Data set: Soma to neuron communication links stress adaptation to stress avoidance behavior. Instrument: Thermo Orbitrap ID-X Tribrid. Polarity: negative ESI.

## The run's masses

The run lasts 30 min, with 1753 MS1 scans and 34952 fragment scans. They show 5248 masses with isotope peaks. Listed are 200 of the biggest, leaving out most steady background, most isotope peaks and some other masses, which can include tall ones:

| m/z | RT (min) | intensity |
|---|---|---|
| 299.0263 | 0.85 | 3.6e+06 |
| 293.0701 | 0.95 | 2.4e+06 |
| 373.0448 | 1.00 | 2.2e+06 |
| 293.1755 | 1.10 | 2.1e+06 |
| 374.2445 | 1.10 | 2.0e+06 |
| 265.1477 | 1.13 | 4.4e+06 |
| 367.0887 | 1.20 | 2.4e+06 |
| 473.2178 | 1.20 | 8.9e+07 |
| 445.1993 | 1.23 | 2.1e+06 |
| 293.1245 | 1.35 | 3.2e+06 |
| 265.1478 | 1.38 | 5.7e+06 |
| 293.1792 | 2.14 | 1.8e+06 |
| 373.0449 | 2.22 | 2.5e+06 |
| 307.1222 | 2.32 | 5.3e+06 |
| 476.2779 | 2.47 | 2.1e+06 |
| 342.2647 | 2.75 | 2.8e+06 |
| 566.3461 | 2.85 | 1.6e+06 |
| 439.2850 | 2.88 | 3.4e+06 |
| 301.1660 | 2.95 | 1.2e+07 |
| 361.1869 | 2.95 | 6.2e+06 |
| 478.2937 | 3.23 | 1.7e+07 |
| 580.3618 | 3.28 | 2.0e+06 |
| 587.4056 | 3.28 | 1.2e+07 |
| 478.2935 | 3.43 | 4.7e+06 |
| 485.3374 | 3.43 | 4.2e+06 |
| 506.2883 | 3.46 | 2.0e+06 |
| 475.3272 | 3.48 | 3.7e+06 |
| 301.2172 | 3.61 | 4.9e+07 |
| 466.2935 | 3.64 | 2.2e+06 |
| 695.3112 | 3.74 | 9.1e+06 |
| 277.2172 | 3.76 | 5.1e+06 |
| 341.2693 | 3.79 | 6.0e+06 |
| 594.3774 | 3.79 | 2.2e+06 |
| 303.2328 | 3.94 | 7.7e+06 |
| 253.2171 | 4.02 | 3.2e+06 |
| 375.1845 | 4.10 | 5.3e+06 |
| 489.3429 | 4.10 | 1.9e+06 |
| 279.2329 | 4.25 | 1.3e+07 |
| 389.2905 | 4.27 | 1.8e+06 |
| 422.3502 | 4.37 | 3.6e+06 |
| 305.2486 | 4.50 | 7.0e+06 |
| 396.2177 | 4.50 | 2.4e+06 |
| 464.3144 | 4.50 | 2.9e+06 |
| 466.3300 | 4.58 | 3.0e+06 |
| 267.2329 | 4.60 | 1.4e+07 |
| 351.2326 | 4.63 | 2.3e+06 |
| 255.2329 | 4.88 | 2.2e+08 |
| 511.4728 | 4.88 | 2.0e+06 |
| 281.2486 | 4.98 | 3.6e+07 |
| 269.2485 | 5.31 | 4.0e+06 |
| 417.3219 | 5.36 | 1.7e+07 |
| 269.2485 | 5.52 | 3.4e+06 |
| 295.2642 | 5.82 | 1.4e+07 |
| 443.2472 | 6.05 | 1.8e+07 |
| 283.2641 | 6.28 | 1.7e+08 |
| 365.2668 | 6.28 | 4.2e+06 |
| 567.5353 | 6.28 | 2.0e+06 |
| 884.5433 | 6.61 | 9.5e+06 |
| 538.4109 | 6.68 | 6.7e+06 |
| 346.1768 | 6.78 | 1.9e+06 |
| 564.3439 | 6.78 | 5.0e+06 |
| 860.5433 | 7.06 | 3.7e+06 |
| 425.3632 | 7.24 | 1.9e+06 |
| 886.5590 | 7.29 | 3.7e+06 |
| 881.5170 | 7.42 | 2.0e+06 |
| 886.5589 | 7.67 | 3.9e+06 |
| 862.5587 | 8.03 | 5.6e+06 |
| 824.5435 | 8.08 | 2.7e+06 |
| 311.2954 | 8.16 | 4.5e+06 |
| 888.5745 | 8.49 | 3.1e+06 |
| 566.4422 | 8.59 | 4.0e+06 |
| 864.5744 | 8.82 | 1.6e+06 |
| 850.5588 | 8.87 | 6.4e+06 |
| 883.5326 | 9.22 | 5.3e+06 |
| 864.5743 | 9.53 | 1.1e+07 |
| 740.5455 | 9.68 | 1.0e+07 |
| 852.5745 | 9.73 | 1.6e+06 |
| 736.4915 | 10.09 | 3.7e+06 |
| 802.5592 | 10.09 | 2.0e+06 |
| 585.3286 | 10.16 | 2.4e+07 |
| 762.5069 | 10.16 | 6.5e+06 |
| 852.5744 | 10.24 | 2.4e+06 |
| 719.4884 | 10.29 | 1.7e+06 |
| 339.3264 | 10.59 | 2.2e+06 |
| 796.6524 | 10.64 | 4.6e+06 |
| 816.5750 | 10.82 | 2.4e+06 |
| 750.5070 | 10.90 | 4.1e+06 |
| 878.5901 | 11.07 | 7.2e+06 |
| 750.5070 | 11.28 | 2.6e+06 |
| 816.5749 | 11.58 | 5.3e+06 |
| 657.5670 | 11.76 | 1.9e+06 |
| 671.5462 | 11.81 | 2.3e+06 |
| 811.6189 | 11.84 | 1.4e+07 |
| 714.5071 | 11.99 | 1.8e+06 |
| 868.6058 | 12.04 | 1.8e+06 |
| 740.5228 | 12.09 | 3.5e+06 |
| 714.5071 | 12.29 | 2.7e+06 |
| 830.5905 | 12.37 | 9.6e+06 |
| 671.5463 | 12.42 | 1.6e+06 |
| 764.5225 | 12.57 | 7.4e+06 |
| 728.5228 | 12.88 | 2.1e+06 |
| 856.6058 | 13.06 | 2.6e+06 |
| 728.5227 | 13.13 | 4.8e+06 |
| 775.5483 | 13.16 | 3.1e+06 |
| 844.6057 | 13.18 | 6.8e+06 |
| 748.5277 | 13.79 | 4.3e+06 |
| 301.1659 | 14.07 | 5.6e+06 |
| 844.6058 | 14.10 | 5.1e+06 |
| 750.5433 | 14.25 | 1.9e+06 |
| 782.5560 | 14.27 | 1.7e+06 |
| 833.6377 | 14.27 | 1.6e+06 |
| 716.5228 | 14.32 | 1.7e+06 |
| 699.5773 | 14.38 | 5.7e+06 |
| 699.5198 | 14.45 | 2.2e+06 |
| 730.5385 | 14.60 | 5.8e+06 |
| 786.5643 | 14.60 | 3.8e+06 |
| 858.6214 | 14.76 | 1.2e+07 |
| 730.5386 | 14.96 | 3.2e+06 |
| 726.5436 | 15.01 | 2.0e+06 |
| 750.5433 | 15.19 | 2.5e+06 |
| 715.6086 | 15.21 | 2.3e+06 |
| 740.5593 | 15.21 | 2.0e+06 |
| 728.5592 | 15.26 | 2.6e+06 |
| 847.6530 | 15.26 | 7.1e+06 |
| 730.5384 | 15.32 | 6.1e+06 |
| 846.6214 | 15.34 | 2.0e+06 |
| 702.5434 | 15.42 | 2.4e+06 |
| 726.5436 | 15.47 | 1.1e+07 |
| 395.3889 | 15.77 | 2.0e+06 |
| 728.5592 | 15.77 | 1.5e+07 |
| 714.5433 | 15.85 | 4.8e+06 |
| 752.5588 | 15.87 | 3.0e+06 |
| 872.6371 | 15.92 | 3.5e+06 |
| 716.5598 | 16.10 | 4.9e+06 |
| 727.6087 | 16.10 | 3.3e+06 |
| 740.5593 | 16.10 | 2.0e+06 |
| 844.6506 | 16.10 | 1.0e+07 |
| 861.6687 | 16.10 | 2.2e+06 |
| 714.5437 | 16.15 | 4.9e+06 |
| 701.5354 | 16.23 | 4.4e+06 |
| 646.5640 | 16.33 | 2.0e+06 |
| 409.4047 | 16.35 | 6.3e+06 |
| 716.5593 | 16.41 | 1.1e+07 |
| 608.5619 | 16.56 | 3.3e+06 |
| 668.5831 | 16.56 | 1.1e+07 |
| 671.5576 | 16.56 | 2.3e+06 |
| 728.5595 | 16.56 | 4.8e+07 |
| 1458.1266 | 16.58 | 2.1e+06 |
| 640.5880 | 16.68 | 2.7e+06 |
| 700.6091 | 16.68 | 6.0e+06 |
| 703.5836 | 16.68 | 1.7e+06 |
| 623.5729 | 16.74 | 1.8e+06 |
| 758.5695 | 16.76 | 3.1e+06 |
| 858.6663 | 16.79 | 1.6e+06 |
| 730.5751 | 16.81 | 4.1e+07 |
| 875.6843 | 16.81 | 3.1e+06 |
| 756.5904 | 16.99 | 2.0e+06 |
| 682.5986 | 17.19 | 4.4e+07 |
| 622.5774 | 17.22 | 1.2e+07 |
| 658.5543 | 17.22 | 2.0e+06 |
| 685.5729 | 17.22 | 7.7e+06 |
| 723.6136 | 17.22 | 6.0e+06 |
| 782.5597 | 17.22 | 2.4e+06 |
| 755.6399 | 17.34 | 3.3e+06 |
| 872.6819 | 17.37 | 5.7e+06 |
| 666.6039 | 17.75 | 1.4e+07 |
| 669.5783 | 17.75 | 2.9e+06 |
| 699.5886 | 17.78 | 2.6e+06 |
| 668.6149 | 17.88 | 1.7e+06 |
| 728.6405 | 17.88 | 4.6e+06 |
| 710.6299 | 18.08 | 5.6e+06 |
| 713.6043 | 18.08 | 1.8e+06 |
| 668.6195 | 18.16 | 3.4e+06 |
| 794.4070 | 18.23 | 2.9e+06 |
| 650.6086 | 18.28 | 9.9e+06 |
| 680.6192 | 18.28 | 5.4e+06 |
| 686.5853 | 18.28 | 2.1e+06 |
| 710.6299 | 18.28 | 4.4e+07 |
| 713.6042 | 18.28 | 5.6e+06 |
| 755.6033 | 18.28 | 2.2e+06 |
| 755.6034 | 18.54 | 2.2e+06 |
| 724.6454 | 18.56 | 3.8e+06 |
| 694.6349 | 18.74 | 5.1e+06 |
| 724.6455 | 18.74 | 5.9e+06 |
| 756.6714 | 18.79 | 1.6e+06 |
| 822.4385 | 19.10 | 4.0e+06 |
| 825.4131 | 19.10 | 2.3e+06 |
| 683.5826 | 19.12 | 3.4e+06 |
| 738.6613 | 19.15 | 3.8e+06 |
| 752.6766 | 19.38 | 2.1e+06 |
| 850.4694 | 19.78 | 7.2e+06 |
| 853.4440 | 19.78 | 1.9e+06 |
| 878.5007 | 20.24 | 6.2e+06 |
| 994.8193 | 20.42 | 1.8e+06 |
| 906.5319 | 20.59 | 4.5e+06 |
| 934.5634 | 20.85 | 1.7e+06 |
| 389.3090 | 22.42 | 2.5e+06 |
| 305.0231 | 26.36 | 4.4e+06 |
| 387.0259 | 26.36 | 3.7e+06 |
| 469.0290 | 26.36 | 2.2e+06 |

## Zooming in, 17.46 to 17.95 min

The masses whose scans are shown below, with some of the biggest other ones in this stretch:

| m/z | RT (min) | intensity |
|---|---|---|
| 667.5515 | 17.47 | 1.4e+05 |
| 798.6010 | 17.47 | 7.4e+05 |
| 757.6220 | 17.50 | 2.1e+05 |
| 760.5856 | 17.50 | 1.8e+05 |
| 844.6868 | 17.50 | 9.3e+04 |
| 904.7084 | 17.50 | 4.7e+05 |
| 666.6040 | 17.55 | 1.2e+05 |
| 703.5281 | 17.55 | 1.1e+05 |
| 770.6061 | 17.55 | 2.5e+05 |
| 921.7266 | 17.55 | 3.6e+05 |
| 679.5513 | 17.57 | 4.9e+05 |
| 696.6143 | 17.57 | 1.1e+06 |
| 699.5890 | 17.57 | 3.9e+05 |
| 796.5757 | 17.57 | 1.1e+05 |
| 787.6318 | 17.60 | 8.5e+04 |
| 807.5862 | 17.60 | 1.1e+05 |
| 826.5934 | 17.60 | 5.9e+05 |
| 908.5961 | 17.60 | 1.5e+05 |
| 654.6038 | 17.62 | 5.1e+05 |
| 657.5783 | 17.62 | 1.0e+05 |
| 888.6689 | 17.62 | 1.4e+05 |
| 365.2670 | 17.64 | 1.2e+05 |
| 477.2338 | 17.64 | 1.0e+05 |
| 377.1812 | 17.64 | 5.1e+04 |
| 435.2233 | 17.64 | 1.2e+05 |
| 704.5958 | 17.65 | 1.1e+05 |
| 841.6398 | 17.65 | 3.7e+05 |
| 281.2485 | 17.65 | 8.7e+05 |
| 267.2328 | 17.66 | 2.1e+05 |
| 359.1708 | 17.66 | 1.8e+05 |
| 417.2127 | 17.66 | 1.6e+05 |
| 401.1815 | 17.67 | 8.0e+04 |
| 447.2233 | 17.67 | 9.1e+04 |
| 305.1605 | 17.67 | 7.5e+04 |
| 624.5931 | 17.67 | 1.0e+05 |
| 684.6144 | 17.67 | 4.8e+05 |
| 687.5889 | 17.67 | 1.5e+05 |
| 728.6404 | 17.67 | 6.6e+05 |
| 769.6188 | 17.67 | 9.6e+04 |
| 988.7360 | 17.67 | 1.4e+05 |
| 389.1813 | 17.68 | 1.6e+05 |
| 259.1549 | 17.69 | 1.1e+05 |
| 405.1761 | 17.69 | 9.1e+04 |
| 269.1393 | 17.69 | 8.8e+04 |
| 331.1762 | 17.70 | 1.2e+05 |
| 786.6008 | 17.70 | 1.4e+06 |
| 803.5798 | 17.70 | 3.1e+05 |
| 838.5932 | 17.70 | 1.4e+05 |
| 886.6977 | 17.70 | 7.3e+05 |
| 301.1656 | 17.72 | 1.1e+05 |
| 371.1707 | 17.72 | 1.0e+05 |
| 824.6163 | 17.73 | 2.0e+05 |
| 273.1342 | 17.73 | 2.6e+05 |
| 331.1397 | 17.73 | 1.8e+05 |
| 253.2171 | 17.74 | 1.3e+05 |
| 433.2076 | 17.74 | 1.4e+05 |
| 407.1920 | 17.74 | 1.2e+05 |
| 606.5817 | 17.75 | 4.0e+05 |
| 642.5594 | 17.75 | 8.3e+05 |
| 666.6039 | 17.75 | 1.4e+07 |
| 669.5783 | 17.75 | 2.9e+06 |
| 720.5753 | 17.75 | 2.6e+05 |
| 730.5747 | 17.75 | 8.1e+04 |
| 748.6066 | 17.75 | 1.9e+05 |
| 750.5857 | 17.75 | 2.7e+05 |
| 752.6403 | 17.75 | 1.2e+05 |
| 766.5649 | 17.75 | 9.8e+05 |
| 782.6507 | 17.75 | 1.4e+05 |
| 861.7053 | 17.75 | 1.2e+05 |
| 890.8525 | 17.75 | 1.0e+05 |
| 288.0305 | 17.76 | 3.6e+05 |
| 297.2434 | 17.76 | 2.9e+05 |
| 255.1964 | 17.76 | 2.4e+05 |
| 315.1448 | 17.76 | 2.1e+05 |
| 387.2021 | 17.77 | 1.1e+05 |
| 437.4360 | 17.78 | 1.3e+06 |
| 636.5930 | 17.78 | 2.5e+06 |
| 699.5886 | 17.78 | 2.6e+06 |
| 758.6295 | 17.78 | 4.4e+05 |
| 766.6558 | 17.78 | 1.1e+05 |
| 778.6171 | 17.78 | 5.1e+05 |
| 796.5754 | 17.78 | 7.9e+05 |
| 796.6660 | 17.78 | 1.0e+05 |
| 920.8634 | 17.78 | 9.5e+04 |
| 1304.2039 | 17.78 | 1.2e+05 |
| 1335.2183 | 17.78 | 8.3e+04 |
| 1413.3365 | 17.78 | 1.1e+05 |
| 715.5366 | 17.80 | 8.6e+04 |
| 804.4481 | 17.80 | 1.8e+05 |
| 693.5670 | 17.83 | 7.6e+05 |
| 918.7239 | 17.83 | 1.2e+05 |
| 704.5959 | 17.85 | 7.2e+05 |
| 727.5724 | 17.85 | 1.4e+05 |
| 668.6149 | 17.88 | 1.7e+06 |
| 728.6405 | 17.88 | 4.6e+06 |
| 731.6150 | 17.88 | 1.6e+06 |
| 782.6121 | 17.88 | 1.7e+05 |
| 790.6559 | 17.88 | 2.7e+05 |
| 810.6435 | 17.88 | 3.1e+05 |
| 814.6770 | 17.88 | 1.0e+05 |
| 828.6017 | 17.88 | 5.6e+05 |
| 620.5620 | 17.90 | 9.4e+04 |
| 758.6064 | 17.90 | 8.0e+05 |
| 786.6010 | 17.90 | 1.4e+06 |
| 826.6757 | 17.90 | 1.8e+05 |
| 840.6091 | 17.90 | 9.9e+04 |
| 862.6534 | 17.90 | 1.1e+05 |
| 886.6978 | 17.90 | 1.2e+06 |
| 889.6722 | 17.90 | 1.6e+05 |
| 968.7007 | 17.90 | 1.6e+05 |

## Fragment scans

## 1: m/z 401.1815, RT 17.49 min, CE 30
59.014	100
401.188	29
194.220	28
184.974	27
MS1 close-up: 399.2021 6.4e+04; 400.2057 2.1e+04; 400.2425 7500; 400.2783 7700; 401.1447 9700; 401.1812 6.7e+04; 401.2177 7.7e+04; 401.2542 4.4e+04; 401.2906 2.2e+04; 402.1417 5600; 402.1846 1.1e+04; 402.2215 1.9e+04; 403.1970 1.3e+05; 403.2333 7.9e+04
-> Best ion formula, uncertain: C19H29O9-. This scan alone may not settle the call. Estimated probability 0.87. The spectrum may be mixed.
Assigned peaks:
59.014 C2H3O2-

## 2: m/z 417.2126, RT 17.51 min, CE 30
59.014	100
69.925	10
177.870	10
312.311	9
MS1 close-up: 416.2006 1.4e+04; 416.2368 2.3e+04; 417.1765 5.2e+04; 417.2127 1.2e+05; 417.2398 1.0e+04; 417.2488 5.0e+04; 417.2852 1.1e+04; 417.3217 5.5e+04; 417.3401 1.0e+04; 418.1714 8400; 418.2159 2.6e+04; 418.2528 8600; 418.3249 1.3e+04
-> Best ion formula, uncertain: C20H33O9-. Estimated probability 0.64. The spectrum may be mixed.
Assigned peaks:
59.014 C2H3O2-

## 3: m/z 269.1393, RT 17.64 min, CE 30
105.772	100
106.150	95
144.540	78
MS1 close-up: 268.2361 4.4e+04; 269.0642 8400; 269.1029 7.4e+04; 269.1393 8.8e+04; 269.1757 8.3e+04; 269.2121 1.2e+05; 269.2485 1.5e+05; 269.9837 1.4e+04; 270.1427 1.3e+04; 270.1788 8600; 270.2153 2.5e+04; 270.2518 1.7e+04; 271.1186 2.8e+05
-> Best ion formula, uncertain: C14H21O5-. This scan alone may not settle the call. The spectrum may be mixed.

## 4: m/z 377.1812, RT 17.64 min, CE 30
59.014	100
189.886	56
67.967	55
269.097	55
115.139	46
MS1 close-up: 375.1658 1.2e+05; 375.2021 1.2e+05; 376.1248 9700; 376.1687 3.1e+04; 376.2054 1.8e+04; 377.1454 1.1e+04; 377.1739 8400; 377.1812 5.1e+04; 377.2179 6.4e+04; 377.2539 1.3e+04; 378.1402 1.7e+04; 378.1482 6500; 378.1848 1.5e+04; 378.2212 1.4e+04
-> Best ion formula, uncertain: C17H29O9-. This scan alone may not settle the call. Some main peaks are unassigned, so the spectrum may be mixed. The spectrum may be mixed.

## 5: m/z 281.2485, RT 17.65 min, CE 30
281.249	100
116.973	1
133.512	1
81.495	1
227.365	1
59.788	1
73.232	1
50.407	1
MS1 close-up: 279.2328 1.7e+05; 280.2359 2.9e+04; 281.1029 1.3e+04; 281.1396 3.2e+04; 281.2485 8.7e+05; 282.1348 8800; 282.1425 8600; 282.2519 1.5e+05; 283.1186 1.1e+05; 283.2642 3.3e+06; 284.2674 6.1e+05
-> Best ion formula, uncertain: C18H33O2-. This scan alone may not settle the call.

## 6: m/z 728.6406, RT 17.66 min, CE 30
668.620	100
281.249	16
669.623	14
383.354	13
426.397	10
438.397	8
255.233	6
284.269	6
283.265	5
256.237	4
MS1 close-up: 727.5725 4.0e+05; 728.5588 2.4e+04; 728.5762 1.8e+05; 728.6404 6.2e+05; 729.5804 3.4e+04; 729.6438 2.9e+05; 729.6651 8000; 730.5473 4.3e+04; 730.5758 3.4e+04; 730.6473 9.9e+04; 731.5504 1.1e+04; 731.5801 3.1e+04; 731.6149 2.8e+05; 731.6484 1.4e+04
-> Ion C43H86NO7-, likely [M+CH3COO]- of C41H83NO5; structure open. Estimated probability 0.98.
Assigned peaks:
668.620 C41H82NO5- (C2H4O2 lost)
281.249 C18H33O2-
255.233 C16H31O2-

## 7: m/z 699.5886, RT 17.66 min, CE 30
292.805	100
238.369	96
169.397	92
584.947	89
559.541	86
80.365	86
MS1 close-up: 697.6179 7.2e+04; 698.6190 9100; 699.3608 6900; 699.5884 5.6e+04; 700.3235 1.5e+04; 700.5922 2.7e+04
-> Reads as inorganic or metal-containing ion. This scan alone may not settle the call. Estimated probability 0.78.

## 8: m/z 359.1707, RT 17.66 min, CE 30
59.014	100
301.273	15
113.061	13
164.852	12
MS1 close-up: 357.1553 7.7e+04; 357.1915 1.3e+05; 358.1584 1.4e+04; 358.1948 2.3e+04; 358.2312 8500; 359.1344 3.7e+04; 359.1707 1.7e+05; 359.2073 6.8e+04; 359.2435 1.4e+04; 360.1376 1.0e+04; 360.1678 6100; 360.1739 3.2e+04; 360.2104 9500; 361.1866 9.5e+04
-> Ion formula C17H27O8-; adduct and structure open. Estimated probability 0.90.
Assigned peaks:
113.061 C6H9O2-
59.014 C2H3O2-

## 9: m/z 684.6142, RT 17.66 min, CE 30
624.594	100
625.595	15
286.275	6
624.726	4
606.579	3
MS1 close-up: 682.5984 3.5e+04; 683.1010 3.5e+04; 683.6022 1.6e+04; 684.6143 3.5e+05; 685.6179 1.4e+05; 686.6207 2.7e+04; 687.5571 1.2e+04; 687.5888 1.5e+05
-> A weak lead: Cer 39:0;O3, C39H79NO4, [M+CH3COO]-. Estimated probability 0.54.
Assigned peaks:
624.594 C39H78NO4- (C2H4O2 lost)
286.275 C17H36NO2-

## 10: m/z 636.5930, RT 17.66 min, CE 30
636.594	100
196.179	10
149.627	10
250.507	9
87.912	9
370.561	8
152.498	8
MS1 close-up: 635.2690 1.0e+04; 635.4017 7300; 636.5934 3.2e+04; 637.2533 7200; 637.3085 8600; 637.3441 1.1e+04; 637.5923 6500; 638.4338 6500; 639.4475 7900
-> Ion formula C40H78NO4-; adduct and structure open. This ion alone may not settle the call.

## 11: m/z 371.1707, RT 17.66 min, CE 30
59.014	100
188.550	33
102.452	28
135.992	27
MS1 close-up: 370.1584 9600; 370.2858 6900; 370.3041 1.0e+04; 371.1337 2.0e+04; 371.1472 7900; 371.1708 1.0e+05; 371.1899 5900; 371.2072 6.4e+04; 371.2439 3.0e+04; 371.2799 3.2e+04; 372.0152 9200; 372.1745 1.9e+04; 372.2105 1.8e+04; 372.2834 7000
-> Ion formula C18H27O8-; adduct and structure open. This scan alone may not settle the call. Estimated probability 0.95. The spectrum may be mixed.
Assigned peaks:
59.014 C2H3O2-

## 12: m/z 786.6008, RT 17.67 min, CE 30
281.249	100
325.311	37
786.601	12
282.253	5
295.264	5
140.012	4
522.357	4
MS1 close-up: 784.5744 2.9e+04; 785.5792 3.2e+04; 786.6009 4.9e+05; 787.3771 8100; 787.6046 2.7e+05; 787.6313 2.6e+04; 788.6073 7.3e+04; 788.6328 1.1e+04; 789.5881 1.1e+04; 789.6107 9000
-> The fragments point to phosphatidylethanolamine: PE 18:1_21:0, C44H86NO8P, [M-H]-.
Assigned peaks:
786.601 C44H85NO8P- precursor
325.311 C21H41O2-
295.264 C19H35O2-
281.249 C18H33O2-
140.012 C2H7NO4P-

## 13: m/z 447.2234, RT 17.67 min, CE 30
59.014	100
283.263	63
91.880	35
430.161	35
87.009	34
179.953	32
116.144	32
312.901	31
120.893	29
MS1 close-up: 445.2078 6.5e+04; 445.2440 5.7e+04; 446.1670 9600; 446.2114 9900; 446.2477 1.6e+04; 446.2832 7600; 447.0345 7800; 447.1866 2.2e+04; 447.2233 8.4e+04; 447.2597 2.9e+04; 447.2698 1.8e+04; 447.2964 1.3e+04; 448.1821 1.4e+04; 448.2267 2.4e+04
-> Best ion formula, uncertain: C21H35O10-. This scan alone may not settle the call. The spectrum may be mixed.

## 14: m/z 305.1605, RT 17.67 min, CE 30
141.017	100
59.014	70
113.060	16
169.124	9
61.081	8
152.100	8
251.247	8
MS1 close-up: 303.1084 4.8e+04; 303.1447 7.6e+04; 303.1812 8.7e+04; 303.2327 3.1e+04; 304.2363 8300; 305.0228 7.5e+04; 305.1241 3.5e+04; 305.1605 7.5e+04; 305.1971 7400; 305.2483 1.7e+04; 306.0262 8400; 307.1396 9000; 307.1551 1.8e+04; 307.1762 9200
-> Ion formula C14H25O7-; adduct and structure open. This ion alone may not settle the call. The spectrum may be mixed.

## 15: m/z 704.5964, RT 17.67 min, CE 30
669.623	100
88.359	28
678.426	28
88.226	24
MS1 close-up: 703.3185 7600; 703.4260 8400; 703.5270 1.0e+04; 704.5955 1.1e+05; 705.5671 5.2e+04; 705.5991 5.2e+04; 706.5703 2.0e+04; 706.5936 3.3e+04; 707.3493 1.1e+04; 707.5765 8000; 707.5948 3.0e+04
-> Elutes with scan 6, and together they fit one molecule, C41H83NO5, as [M+CH3COO]- there and [M+Cl]- here. The ion is then C41H83ClNO5-.

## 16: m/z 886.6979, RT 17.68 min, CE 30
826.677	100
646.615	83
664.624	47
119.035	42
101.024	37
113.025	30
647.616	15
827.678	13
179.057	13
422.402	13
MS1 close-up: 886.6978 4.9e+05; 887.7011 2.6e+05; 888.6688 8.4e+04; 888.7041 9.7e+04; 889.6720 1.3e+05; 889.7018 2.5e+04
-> Ion C50H96NO11-, likely [M+CH3COO]- of C48H93NO9; structure open. Estimated probability 0.98. Likely class: Sphingolipids.
Assigned peaks:
826.677 C48H92NO9- (C2H4O2 lost)
664.624 C42H82NO4-
646.615 C42H80NO3-
179.057 C6H11O6-
119.035 C4H7O4-
113.025 C5H5O3-
101.024 C4H5O3-

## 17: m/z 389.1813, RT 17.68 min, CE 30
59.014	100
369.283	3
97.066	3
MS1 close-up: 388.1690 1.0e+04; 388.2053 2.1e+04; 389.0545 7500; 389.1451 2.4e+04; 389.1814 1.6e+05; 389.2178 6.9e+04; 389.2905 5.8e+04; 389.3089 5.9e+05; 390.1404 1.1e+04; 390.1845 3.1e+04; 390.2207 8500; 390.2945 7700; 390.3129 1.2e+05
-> Ion formula C18H29O9-; adduct and structure open. Estimated probability 0.97.
Assigned peaks:
59.014 C2H3O2-

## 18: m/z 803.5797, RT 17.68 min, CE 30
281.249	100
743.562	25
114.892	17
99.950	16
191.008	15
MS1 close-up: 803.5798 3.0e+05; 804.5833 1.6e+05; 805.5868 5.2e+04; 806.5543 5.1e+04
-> Ion formula C44H84O10P-; adduct and structure open. Estimated probability 0.93. Likely class: Glycerophospholipids.
Assigned peaks:
281.249 C18H33O2-

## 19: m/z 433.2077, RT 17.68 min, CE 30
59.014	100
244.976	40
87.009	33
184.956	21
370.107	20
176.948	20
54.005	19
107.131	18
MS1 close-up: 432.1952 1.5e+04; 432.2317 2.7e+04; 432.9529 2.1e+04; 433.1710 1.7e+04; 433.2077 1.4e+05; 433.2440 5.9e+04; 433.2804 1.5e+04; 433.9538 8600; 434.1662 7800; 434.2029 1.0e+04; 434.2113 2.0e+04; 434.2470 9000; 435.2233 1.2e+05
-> Best ion formula, uncertain: C20H33O10-. This scan alone may not settle the call.

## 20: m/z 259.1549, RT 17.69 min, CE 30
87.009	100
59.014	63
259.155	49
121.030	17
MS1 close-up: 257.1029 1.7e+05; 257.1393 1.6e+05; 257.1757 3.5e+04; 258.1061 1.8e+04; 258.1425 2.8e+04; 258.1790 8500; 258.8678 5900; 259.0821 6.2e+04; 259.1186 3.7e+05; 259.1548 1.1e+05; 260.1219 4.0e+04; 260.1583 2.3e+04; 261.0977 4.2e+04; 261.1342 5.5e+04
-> Ion formula C13H23O5-; adduct and structure open. Estimated probability 1.00.
Assigned peaks:
259.155 C13H23O5- precursor
121.030 C7H5O2-
87.009 C3H3O3-
59.014 C2H3O2-

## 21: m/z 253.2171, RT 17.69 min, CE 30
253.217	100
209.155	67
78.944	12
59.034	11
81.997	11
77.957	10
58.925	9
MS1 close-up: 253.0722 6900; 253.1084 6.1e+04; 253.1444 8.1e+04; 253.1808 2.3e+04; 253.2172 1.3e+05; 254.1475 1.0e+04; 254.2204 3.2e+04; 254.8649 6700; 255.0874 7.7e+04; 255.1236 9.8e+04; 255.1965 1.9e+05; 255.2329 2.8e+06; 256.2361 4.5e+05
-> Ion C16H29O2-, likely [M-H]- of C16H30O2; structure open. Estimated probability 0.95.
Assigned peaks:
253.217 C16H29O2- precursor
209.155 C13H21O2- (C3H8 lost)

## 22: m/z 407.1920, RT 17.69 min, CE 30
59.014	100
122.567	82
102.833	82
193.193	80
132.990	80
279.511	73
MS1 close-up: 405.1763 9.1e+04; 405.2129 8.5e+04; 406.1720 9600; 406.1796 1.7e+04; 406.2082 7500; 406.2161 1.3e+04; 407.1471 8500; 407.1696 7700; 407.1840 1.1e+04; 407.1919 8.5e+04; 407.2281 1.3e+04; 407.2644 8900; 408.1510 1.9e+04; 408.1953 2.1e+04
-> Best ion formula, uncertain: C18H31O10-. This scan alone may not settle the call. Some main peaks are unassigned, so the spectrum may be mixed.

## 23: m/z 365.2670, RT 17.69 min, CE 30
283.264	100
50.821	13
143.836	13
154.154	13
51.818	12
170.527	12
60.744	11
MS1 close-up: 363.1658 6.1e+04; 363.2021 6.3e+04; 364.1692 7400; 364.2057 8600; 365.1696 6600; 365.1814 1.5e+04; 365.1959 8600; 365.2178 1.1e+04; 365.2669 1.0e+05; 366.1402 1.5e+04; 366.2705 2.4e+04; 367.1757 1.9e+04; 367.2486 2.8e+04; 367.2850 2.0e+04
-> Best ion formula, uncertain: C20H38NaO4-. This ion alone may not settle the call. Estimated probability 0.65.
Assigned peaks:
283.264 C18H35O2- (C2H3NaO2 lost)

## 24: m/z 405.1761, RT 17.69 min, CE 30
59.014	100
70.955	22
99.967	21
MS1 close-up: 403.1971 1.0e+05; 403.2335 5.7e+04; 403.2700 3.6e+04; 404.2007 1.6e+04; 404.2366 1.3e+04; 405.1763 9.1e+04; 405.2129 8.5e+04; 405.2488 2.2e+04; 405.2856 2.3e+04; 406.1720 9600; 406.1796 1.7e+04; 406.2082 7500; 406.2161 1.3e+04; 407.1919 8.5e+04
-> Ion formula C18H29O10-; adduct and structure open. Estimated probability 0.95.
Assigned peaks:
59.014 C2H3O2-

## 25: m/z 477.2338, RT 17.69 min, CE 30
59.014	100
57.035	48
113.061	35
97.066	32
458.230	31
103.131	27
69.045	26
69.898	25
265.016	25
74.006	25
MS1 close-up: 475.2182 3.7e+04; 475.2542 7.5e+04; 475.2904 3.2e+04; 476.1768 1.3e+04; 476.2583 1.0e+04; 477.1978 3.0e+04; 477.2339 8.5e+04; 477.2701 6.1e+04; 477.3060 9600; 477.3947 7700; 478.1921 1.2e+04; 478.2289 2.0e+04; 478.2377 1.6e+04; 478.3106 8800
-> Best ion formula, uncertain: C22H37O11-. This scan alone may not settle the call. Estimated probability 0.84. The spectrum may be mixed.
Assigned peaks:
113.061 C6H9O2-
97.066 C6H9O-
59.014 C2H3O2-
57.035 C3H5O-

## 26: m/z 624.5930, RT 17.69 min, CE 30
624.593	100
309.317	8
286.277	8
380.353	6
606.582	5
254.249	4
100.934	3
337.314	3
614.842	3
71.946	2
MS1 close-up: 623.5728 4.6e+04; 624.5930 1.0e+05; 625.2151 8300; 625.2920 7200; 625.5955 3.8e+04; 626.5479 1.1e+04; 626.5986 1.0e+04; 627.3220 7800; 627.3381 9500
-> Elutes with scan 9, and the two masses fit one molecule, C39H79NO4, as [M+CH3COO]- there and [M-H]- here. A weak lead: Cer 39:0;O3, C39H79NO4, [M-H]-. This scan alone may not settle the call. Estimated probability 0.66.
Assigned peaks:
624.593 C39H78NO4- precursor
606.582 C39H76NO3- (H2O lost)
380.353 C24H46NO2-
309.317 C21H41O-
254.249 C16H32NO-

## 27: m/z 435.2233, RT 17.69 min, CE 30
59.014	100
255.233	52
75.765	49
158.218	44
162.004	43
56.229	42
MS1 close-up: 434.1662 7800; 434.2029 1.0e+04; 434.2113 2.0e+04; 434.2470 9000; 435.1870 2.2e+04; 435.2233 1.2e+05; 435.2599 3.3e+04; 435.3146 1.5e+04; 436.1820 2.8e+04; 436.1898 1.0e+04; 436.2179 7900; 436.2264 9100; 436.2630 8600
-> Ion formula C20H35O10-; adduct and structure open. This ion alone may not settle the call. Some main peaks are unassigned, so the spectrum may be mixed.

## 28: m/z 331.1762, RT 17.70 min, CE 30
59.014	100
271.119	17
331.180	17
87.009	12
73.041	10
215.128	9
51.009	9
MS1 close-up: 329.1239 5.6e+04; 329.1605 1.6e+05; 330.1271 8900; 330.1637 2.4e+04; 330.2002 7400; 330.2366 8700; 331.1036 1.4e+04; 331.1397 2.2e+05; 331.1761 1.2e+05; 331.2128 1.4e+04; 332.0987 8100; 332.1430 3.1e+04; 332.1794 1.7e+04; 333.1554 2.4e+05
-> Ion formula C16H27O7-; adduct and structure open. Estimated probability 0.98.
Assigned peaks:
331.180 C16H27O7- precursor
271.119 C13H19O6- (C3H8O lost)
87.009 C3H3O3-
59.014 C2H3O2-

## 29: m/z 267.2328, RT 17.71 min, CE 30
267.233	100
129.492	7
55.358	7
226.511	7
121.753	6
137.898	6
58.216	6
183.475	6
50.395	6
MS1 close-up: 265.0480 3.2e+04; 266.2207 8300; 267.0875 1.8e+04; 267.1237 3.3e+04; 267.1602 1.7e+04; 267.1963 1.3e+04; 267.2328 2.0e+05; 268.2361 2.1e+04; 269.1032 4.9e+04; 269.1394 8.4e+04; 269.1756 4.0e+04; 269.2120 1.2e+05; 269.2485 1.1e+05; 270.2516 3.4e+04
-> Best ion formula, uncertain: C17H31O2-. This scan alone may not settle the call.

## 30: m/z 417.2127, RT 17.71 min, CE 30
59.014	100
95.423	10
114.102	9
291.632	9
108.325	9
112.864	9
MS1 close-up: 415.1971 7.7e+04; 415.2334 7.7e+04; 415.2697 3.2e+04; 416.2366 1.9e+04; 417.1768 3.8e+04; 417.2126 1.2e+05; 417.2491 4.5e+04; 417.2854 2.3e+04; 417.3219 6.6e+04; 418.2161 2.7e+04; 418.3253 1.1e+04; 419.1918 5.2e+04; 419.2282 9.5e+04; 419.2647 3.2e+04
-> Ion formula C20H33O9-; adduct and structure open. This scan alone may not settle the call. Estimated probability 0.96. The spectrum may be mixed.
Assigned peaks:
59.014 C2H3O2-

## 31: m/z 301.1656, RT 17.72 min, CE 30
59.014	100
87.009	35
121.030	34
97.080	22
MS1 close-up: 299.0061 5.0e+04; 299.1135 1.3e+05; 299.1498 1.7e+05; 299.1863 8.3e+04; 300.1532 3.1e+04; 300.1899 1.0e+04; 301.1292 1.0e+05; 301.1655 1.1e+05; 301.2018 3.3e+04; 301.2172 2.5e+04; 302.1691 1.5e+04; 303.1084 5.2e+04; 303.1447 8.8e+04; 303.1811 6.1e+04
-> Ion formula C15H25O6-; adduct and structure open. Estimated probability 0.97.
Assigned peaks:
121.030 C7H5O2-
87.009 C3H3O3-
59.014 C2H3O2-

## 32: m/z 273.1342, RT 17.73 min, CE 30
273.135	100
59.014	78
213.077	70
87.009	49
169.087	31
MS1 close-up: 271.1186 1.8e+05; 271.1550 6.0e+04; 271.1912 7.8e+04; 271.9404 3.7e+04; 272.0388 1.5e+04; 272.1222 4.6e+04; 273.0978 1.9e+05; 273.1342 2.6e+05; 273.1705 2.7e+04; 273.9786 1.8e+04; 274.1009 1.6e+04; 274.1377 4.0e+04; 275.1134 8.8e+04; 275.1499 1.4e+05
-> Ion formula C13H21O6-; adduct and structure open. Estimated probability 1.00.
Assigned peaks:
273.135 C13H21O6- precursor
213.077 C10H13O5- (C3H8O lost)
169.087 C9H13O3-
87.009 C3H3O3-
59.014 C2H3O2-

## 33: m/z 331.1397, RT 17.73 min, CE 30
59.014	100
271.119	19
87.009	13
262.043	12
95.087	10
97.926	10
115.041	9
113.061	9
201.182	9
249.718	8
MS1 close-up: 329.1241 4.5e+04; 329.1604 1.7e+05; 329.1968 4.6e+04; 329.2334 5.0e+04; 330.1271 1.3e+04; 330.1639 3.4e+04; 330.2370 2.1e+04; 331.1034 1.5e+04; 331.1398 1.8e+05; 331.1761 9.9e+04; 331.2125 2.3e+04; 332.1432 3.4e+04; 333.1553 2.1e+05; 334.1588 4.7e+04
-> Ion formula C15H23O8-; adduct and structure open. Estimated probability 0.99.
Assigned peaks:
271.119 C13H19O6- (C2H4O2 lost)
115.041 C5H7O3-
113.061 C6H9O2-
95.087 C7H11-
87.009 C3H3O3-
59.014 C2H3O2-

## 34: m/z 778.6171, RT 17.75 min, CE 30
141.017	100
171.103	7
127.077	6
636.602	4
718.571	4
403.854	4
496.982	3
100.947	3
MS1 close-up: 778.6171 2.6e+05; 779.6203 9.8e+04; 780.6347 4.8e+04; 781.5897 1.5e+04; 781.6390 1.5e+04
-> Formula: undetermined. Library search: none.

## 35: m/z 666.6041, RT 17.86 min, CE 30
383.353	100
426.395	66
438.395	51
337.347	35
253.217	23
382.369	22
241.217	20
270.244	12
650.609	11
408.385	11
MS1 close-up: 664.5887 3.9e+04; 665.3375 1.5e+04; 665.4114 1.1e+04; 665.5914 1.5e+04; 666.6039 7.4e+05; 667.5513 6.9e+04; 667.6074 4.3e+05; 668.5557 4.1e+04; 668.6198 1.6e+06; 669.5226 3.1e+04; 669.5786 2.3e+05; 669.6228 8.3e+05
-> Ion formula C41H80NO5-; adduct and structure open. Estimated probability 1.00.
Assigned peaks:
438.395 C27H52NO3-
426.395 C26H52NO3-
408.385 C26H50NO2-
383.353 C24H47O3-
382.369 C24H48NO2-
337.347 C23H45O-
270.244 C16H32NO2-
253.217 C16H29O2-
241.217 C15H29O2-

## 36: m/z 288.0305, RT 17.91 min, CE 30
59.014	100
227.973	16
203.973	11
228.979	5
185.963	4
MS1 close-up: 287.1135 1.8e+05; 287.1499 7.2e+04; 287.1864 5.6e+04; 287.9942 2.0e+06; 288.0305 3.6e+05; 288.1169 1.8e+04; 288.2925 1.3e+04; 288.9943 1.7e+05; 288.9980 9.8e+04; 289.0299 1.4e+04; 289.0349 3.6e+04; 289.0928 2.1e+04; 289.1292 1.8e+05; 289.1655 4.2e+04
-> Formula candidates: C7H15NO7PS- 0.10. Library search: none. The spectrum may be mixed.

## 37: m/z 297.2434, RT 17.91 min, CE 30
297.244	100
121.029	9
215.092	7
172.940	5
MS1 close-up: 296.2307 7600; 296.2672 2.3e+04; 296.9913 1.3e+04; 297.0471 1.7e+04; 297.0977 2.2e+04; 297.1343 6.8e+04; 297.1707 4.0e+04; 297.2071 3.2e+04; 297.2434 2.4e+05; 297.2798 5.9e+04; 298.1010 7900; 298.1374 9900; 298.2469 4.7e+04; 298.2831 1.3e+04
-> Ion formula C18H33O3-; adduct and structure open. This scan alone may not settle the call. The spectrum may be mixed.

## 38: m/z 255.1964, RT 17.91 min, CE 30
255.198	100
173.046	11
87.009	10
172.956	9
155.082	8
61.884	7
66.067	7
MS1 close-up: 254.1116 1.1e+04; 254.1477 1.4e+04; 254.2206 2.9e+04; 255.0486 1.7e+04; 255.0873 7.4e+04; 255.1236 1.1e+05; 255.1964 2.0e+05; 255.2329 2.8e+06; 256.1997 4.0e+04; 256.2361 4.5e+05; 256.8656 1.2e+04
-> Best ion formula, uncertain: C15H27O3-. This scan alone may not settle the call. The spectrum may be mixed.

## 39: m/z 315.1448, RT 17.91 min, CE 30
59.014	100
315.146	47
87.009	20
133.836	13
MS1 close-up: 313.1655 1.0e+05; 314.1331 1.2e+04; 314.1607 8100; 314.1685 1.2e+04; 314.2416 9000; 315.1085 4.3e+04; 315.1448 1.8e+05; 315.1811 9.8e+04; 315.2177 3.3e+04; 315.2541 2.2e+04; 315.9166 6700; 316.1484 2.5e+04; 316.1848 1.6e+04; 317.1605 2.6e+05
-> Ion formula C15H23O7-; adduct and structure open. This scan alone may not settle the call. Estimated probability 0.93. The spectrum may be mixed.
Assigned peaks:
315.146 C15H23O7- precursor
87.009 C3H3O3-
59.014 C2H3O2-

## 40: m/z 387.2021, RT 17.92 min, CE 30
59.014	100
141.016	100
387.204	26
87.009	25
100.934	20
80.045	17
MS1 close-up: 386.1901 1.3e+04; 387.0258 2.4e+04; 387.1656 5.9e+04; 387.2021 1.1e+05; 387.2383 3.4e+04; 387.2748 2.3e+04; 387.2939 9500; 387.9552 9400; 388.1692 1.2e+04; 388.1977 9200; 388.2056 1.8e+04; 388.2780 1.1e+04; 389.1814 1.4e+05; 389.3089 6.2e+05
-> Best ion formula, uncertain: C19H31O8-. This scan alone may not settle the call. The spectrum may be mixed.

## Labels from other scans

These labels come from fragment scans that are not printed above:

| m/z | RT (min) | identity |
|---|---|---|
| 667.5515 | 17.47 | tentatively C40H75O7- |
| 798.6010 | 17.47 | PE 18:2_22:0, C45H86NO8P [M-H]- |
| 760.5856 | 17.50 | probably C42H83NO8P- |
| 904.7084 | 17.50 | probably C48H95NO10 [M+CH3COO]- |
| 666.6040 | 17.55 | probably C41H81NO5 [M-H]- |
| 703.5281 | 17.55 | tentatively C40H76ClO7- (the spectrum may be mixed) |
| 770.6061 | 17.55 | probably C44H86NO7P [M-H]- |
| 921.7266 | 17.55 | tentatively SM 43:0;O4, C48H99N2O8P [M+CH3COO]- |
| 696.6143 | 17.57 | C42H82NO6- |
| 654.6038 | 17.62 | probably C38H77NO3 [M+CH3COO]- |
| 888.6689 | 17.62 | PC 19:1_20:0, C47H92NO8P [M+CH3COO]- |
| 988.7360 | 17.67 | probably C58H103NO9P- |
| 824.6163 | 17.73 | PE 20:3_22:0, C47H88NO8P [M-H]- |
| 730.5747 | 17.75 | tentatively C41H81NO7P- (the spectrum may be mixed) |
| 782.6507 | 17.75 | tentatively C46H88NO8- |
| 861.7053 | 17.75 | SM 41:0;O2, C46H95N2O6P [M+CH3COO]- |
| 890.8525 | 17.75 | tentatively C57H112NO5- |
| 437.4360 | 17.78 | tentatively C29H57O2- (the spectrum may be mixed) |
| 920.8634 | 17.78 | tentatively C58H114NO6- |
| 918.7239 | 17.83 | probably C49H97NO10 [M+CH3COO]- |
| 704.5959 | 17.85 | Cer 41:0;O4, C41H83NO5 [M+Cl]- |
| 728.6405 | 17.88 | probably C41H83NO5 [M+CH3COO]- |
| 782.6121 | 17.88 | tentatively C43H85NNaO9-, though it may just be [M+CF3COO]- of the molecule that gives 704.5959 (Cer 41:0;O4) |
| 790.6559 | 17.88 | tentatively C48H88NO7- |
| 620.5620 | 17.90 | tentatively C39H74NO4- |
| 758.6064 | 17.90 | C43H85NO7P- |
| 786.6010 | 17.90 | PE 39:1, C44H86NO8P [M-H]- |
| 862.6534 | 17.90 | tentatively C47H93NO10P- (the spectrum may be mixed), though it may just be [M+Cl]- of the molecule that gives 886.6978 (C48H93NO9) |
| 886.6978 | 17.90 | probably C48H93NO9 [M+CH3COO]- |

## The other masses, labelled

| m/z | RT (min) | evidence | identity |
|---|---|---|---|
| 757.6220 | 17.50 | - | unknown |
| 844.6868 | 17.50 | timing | probably [M-H]- of the molecule that gives 904.7084 (C48H95NO10) |
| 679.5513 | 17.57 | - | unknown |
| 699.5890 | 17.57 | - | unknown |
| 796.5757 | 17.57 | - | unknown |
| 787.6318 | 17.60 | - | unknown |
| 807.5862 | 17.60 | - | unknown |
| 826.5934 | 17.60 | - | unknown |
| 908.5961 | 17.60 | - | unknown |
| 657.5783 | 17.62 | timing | probably [M+NO3]- of the molecule that gives 654.6038 (C38H77NO3) |
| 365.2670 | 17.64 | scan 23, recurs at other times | tentatively C20H38NaO4- (perhaps background, or a peak's tail) |
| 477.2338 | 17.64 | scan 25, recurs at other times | tentatively C22H37O11- (the spectrum may be mixed) (perhaps background, or a peak's tail) |
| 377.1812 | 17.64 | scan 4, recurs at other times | tentatively C17H29O9- (the spectrum may be mixed) (perhaps background, or a peak's tail) |
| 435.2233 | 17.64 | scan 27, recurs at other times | probably C20H35O10- (the spectrum may be mixed) (perhaps background, or a peak's tail) |
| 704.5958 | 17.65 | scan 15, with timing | probably [M+Cl]- of the molecule that gives 728.6404 (C41H83NO5) |
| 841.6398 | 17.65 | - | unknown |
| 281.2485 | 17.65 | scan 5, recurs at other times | tentatively C18H33O2- (perhaps background, or a peak's tail) |
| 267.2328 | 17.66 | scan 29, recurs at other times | tentatively C17H31O2- (perhaps background, or a peak's tail) |
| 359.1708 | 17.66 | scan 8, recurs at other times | C17H27O8- (perhaps background, or a peak's tail) |
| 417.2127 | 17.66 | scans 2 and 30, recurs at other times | tentatively C20H33O9- (the spectrum may be mixed) (perhaps background, or a peak's tail) |
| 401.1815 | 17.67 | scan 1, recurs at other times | tentatively C19H29O9- (the spectrum may be mixed) (perhaps background, or a peak's tail) |
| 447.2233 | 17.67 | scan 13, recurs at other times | tentatively C21H35O10- (the spectrum may be mixed) (perhaps background, or a peak's tail) |
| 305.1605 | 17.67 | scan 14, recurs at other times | probably C14H25O7- (the spectrum may be mixed) (perhaps background, or a peak's tail) |
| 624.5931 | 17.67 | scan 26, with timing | probably [M-H]- of the molecule that gives 684.6144 (tentatively Cer 39:0;O3) |
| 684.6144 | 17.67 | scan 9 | tentatively Cer 39:0;O3, C39H79NO4 [M+CH3COO]- |
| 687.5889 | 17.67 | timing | probably [M+NO3]- of the molecule that gives 684.6144 (tentatively Cer 39:0;O3) |
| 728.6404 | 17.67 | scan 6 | probably C41H83NO5 [M+CH3COO]- |
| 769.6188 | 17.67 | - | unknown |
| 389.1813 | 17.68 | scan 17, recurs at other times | C18H29O9- (perhaps background, or a peak's tail) |
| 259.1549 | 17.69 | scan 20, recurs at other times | C13H23O5- (perhaps background, or a peak's tail) |
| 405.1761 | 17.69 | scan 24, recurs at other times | C18H29O10- (perhaps background, or a peak's tail) |
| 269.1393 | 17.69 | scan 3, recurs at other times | tentatively C14H21O5- (the spectrum may be mixed) (perhaps background, or a peak's tail) |
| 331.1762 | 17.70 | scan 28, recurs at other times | C16H27O7- (perhaps background, or a peak's tail) |
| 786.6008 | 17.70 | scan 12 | PE 18:1_21:0, C44H86NO8P [M-H]- |
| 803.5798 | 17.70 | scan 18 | C44H84O10P- |
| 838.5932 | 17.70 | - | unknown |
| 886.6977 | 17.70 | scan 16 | probably C48H93NO9 [M+CH3COO]- |
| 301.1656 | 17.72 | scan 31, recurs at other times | C15H25O6- (perhaps background, or a peak's tail) |
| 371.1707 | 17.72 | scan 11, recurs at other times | probably C18H27O8- (the spectrum may be mixed) (perhaps background, or a peak's tail) |
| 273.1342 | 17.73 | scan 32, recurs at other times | C13H21O6- (perhaps background, or a peak's tail) |
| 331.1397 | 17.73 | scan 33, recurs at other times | C15H23O8- (perhaps background, or a peak's tail) |
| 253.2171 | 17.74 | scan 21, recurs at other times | probably C16H30O2 [M-H]- (perhaps background, or a peak's tail) |
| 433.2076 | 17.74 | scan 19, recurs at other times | tentatively C20H33O10- (perhaps background, or a peak's tail) |
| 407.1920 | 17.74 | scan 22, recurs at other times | tentatively C18H31O10- (the spectrum may be mixed) (perhaps background, or a peak's tail) |
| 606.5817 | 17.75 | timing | probably [M-H]- of the molecule that gives 666.6039 (C39H77NO3) |
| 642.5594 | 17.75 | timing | probably [M+Cl]- of the molecule that gives 666.6039 (C39H77NO3) |
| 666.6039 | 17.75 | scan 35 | C41H80NO5-, which with 606.5817, 642.5594, 669.5783 and 720.5753 fits [M+CH3COO]- of C39H77NO3 |
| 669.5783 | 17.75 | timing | probably [M+NO3]- of the molecule that gives 666.6039 (C39H77NO3) |
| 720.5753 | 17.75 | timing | probably [M+CF3COO]- of the molecule that gives 666.6039 (C39H77NO3) |
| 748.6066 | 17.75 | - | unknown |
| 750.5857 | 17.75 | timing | probably [M+CF3COO]- of the molecule that gives 636.5930 (C40H79NO4) |
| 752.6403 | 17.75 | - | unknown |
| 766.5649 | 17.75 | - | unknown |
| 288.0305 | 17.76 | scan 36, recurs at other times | unknown (perhaps background, or a peak's tail) |
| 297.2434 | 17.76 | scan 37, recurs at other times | probably C18H33O3- (the spectrum may be mixed) (perhaps background, or a peak's tail) |
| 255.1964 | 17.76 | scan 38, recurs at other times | tentatively C15H27O3- (the spectrum may be mixed) (perhaps background, or a peak's tail) |
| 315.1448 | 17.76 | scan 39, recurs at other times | probably C15H23O7- (the spectrum may be mixed) (perhaps background, or a peak's tail) |
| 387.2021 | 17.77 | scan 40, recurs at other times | tentatively C19H31O8- (the spectrum may be mixed) (perhaps background, or a peak's tail) |
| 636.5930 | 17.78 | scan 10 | probably C40H78NO4-, which with 699.5886 and 750.5857 fits [M-H]- of C40H79NO4 |
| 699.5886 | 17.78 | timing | probably [M+NO3]- of the molecule that gives 636.5930 (C40H79NO4) |
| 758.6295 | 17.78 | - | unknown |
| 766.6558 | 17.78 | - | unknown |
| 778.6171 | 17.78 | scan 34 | unknown |
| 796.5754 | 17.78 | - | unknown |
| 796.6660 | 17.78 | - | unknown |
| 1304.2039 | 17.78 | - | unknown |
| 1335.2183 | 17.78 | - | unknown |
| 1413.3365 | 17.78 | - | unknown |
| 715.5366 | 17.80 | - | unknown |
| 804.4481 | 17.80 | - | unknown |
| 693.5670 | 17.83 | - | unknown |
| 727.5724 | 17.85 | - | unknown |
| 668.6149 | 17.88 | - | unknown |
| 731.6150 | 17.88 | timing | probably [M+NO3]- of the molecule that gives 704.5959 (Cer 41:0;O4) |
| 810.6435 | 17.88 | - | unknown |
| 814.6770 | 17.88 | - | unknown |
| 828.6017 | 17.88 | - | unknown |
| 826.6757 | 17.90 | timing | probably [M-H]- of the molecule that gives 886.6978 (C48H93NO9) |
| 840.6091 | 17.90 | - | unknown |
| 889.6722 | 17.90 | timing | probably [M+NO3]- of the molecule that gives 886.6978 (C48H93NO9) |
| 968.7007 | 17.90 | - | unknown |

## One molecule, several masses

- At 17.50 min, 2 masses probably come from one molecule, C48H95NO10: 904.7084 [M+CH3COO]- and 844.6868 [M-H]-.
- At 17.62 min, 2 masses probably come from one molecule, C38H77NO3: 654.6038 [M+CH3COO]- and 657.5783 [M+NO3]-.
- At 17.67 min, 3 masses probably come from one molecule, tentatively Cer 39:0;O3 (C39H79NO4): 684.6144 [M+CH3COO]-, 624.5931 [M-H]- and 687.5889 [M+NO3]-.
- At 17.67 min, 2 masses probably come from one molecule, C41H83NO5: 728.6404 [M+CH3COO]- and 704.5958 [M+Cl]-.
- At 17.75 min, 5 masses probably come from one molecule, C39H77NO3: 666.6039 [M+CH3COO]-, 606.5817 [M-H]-, 642.5594 [M+Cl]-, 669.5783 [M+NO3]- and 720.5753 [M+CF3COO]-.
- At 17.78 min, 3 masses probably come from one molecule, C40H79NO4: 636.5930 [M-H]-, 699.5886 [M+NO3]- and 750.5857 [M+CF3COO]-.
- At 17.85 min, 2 masses probably come from one molecule, Cer 41:0;O4 (C41H83NO5): 704.5959 [M+Cl]- and 731.6150 [M+NO3]-.
- At 17.90 min, 3 masses probably come from one molecule, C48H93NO9: 886.6978 [M+CH3COO]-, 826.6757 [M-H]- and 889.6722 [M+NO3]-.